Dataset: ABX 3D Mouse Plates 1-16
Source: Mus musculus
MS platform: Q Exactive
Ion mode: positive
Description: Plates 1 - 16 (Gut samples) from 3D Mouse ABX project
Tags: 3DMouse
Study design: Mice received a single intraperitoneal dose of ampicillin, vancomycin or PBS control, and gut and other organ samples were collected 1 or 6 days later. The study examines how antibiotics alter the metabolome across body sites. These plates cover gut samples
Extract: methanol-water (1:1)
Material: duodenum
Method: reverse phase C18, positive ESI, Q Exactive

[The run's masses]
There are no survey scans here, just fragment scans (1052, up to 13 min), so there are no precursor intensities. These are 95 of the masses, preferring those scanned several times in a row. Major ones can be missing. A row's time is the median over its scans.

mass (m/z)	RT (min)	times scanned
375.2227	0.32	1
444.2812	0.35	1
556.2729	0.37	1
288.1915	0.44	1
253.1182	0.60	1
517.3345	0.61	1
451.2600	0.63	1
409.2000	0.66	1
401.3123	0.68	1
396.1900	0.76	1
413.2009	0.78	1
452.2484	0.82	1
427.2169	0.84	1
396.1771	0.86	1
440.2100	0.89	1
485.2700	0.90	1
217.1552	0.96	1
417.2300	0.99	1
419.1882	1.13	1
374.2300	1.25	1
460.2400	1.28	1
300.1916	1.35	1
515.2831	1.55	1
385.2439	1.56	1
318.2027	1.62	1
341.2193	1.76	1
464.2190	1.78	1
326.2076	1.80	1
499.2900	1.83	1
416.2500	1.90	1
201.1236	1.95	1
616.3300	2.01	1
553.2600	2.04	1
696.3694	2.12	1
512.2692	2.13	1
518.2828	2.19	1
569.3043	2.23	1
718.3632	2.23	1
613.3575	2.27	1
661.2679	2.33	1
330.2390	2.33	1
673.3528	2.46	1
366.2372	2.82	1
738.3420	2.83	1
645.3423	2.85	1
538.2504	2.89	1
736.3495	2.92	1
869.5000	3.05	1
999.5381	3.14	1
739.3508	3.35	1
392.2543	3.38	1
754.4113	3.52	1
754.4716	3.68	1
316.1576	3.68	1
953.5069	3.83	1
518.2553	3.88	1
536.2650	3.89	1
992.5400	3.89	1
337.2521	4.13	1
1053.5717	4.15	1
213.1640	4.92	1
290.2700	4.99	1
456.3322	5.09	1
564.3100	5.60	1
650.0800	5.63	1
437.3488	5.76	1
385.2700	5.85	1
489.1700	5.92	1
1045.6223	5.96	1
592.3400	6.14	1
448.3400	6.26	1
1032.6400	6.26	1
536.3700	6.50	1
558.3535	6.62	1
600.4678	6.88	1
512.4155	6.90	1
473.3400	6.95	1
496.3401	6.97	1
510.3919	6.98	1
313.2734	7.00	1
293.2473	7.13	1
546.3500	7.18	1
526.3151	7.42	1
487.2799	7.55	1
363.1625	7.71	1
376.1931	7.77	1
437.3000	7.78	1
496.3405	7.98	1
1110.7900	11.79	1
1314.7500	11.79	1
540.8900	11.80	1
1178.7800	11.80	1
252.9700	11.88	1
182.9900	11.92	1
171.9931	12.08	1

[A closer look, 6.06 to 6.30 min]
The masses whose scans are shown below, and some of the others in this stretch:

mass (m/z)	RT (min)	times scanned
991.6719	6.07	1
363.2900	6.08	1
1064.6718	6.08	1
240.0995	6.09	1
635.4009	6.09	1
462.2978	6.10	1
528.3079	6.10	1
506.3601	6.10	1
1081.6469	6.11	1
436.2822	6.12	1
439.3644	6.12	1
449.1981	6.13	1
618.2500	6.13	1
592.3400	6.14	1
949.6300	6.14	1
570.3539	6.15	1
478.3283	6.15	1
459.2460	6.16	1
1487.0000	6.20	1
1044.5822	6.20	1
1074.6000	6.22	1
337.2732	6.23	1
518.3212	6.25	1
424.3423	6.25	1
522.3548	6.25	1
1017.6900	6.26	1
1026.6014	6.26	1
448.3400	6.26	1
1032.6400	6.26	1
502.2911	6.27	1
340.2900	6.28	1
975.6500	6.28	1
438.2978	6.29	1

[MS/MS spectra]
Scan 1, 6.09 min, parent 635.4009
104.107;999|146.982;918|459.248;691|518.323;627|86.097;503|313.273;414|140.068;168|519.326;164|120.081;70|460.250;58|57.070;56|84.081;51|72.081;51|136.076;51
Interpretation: Fragments with one fitting formula: 136.076 C8H10NO+, 120.081 C8H10N+, 104.107 C5H14NO+, 86.097 C5H12N+, 84.081 C5H10N+, 72.081 C4H10N+, 57.070 C4H9+.

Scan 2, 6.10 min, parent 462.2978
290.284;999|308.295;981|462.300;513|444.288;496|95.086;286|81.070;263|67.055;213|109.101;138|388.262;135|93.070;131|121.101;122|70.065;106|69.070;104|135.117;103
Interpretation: Likely the lipid LPE O-18:3 (C23H44NO6P, [M+H]+).
Fragment ions:
- 462.300 C23H45NO6P+ (precursor)
- 444.288 C23H43NO5P+ (loss of H2O)
- 388.262 C20H39NO4P+ (loss of C3H6O2)
- 308.295 C20H38NO+
- 290.284 C20H36N+
- 135.117 C10H15+
- 121.101 C9H13+
- 109.101 C8H13+
- 95.086 C7H11+
- 93.070 C7H9+
- 81.070 C6H9+
- 70.065 C4H8N+
- 69.070 C5H9+
- 67.055 C5H7+

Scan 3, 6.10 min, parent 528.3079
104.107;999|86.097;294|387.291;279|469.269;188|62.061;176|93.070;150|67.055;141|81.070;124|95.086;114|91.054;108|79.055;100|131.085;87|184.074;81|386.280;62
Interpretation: Ion formula probably C27H47NO7P+.
Fragment ions:
- 387.291 C25H39O3+
- 184.074 C5H15NO4P+
- 131.085 C10H11+
- 104.107 C5H14NO+
- 95.086 C7H11+
- 93.070 C7H9+
- 91.054 C7H7+
- 86.097 C5H12N+
- 81.070 C6H9+
- 79.055 C6H7+
- 67.055 C5H7+
- 62.061 C2H8NO+

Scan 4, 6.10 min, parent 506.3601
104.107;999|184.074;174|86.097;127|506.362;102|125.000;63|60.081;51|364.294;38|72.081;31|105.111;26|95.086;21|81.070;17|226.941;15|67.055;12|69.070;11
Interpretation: Likely the lipid LPC O-18:2 (C26H52NO6P, [M+H]+).
Fragment ions:
- 506.362 C26H53NO6P+ (precursor)
- 184.074 C5H15NO4P+
- 125.000 C2H6O4P+
- 104.107 C5H14NO+
- 86.097 C5H12N+
- 60.081 C3H10N+

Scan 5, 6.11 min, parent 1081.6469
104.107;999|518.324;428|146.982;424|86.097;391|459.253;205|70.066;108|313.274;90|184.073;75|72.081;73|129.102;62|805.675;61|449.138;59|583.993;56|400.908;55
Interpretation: Fragments with one fitting formula: 104.107 C5H14NO+, 86.097 C5H12N+, 72.081 C4H10N+, 70.066 C4H8N+.

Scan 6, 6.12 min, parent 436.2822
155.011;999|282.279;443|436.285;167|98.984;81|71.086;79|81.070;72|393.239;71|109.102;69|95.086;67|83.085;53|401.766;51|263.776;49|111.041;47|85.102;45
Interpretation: Likely the lipid LPE 16:0 (C21H44NO7P, [M+H-H2O]+).
Fragment ions:
- 436.285 C21H43NO6P+ (precursor)
- 393.239 C19H38O6P+ (loss of C2H5N)
- 282.279 C18H36NO+
- 155.011 C3H8O5P+
- 109.102 C8H13+
- 98.984 H4O4P+
- 95.086 C7H11+
- 85.102 C6H13+
- 83.085 C6H11+
- 81.070 C6H9+
- 71.086 C5H11+

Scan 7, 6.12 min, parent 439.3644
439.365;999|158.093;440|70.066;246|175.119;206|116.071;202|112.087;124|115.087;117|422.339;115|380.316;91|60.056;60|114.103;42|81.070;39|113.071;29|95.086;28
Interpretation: A weak lead: FA 18:1 amide of arginine, C24H46N4O3, [M+H]+.
Fragment ions:
- 439.365 C24H47N4O3+ (precursor)
- 422.339 C24H44N3O3+ (loss of NH3)
- 380.316 C23H42NO3+ (loss of CH5N3)
- 175.119 C6H15N4O2+
- 158.093 C6H12N3O2+
- 116.071 C5H10NO2+
- 115.087 C5H11N2O+
- 114.103 C5H12N3+
- 113.071 C5H9N2O+
- 112.087 C5H10N3+
- 95.086 C7H11+
- 81.070 C6H9+
- 70.066 C4H8N+

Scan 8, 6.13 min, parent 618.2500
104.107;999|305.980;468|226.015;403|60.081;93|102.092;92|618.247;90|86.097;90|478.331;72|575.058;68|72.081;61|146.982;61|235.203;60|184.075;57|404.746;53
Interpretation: Fragments with one fitting formula: 104.107 C5H14NO+, 102.092 C5H12NO+, 86.097 C5H12N+, 72.081 C4H10N+, 60.081 C3H10N+.

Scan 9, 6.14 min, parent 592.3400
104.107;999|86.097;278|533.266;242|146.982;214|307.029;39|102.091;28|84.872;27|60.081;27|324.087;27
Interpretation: Likely the lipid LPC 22:5 (C30H52NO7P, [M+Na]+).
Fragment ions:
- 533.266 C27H43NaO7P+ (loss of C3H9N)
- 146.982 C2H5NaO4P+
- 104.107 C5H14NO+
- 86.097 C5H12N+

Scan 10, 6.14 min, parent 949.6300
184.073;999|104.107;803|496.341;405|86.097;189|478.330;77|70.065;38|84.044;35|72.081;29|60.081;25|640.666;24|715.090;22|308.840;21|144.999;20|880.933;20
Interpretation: Fragments with one fitting formula: 104.107 C5H14NO+, 86.097 C5H12N+.

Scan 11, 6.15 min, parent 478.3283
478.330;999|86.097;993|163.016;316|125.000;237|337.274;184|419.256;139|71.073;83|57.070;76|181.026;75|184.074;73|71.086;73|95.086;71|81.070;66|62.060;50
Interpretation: Likely the lipid LPC 16:0 (C24H50NO7P, [M+H-H2O]+).
Fragment ions:
- 478.330 C24H49NO6P+ (precursor)
- 419.256 C21H40O6P+ (loss of C3H9N)
- 337.274 C21H37O3+
- 184.074 C5H15NO4P+
- 181.026 C5H10O5P+
- 163.016 C5H8O4P+
- 125.000 C2H6O4P+
- 95.086 C7H11+
- 86.097 C5H12N+
- 81.070 C6H9+
- 71.086 C5H11+
- 62.060 C2H8NO+
- 57.070 C4H9+

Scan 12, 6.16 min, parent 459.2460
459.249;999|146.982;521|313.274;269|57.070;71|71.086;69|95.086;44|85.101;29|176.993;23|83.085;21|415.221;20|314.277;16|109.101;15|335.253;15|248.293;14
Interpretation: Ion formula probably C21H41NaO7P+.
Chance of each structure for C21H41O7P [M+Na]+:
- CCCCCCCCCCCCCCCC(=O)OCC(O)COP1(=O)OCCO1 (in silico): 12%
- not listed: 88%
Fragment ions:
- 459.249 C21H41NaO7P+ (precursor)
- 313.274 C19H37O3+
- 176.993 C3H7NaO5P+
- 146.982 C2H5NaO4P+
- 95.086 C7H11+
- 85.101 C6H13+
- 83.085 C6H11+
- 71.086 C5H11+
- 57.070 C4H9+

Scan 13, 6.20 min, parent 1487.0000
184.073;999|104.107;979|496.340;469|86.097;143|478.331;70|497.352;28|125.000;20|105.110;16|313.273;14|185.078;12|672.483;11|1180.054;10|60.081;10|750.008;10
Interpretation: Fragments with one fitting formula: 104.107 C5H14NO+, 86.097 C5H12N+.

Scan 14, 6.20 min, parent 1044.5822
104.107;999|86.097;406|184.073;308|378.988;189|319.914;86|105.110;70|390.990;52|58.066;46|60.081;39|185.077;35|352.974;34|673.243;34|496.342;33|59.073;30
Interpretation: Fragments with one fitting formula: 104.107 C5H14NO+, 86.097 C5H12N+.

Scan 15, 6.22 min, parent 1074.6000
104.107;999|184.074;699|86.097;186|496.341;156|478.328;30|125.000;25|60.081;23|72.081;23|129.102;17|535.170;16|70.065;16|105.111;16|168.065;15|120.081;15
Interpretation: Fragments with one fitting formula: 104.107 C5H14NO+, 86.097 C5H12N+.

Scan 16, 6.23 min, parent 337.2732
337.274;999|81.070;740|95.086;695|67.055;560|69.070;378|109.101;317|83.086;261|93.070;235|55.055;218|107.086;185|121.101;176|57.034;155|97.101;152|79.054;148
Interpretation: Likely the lipid MG 18:2 (C21H38O4, [M+H-H2O]+).
Fragment ions:
- 337.274 C21H37O3+ (precursor)
- 121.101 C9H13+
- 109.101 C8H13+
- 107.086 C8H11+
- 97.101 C7H13+
- 95.086 C7H11+
- 93.070 C7H9+
- 83.086 C6H11+
- 81.070 C6H9+
- 79.054 C6H7+
- 69.070 C5H9+
- 67.055 C5H7+
- 57.034 C3H5O+
- 55.055 C4H7+

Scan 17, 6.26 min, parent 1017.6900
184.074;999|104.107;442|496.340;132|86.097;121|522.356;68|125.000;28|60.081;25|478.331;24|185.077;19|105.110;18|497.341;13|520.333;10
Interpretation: Fragments with one fitting formula: 104.107 C5H14NO+, 86.097 C5H12N+.

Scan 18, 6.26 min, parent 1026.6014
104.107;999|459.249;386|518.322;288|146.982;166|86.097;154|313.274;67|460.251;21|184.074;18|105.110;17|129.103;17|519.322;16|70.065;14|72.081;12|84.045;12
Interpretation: Fragments with one fitting formula: 104.107 C5H14NO+, 86.097 C5H12N+.

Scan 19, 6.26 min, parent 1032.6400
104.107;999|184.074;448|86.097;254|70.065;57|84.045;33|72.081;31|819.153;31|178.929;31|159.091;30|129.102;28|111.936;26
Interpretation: Fragments with one fitting formula: 104.107 C5H14NO+, 86.097 C5H12N+, 70.065 C4H8N+.

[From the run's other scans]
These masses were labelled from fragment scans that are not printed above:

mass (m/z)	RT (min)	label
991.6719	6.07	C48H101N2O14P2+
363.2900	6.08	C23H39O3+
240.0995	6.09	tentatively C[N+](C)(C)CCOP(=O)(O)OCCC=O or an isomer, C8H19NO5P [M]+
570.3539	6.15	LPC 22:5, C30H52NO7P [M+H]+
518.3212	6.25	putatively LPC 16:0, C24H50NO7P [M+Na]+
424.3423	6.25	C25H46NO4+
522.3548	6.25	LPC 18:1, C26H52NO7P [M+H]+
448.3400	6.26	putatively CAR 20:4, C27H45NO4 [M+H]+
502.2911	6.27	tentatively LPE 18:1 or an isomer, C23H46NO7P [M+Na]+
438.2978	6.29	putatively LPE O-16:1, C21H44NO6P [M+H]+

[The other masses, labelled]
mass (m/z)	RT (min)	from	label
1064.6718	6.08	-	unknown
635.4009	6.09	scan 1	unknown
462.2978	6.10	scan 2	likely LPE O-18:3, C23H44NO6P [M+H]+
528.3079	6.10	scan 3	tentatively C27H47NO7P+
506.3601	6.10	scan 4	likely LPC O-18:2, C26H52NO6P [M+H]+
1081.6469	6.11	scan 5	unknown
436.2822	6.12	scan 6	likely LPE 16:0, C21H44NO7P [M+H-H2O]+
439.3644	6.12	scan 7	tentatively FA 18:1 amide of arginine, C24H46N4O3 [M+H]+
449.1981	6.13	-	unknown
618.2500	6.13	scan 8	unknown
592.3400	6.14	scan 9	likely LPC 22:5, C30H52NO7P [M+Na]+
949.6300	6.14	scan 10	unknown
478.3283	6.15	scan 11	likely LPC 16:0, C24H50NO7P [M+H-H2O]+
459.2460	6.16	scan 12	tentatively C21H41NaO7P+
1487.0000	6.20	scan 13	unknown
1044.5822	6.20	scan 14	unknown
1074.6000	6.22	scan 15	unknown
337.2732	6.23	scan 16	likely MG 18:2, C21H38O4 [M+H-H2O]+
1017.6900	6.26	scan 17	unknown
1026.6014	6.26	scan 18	unknown
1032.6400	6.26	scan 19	unknown
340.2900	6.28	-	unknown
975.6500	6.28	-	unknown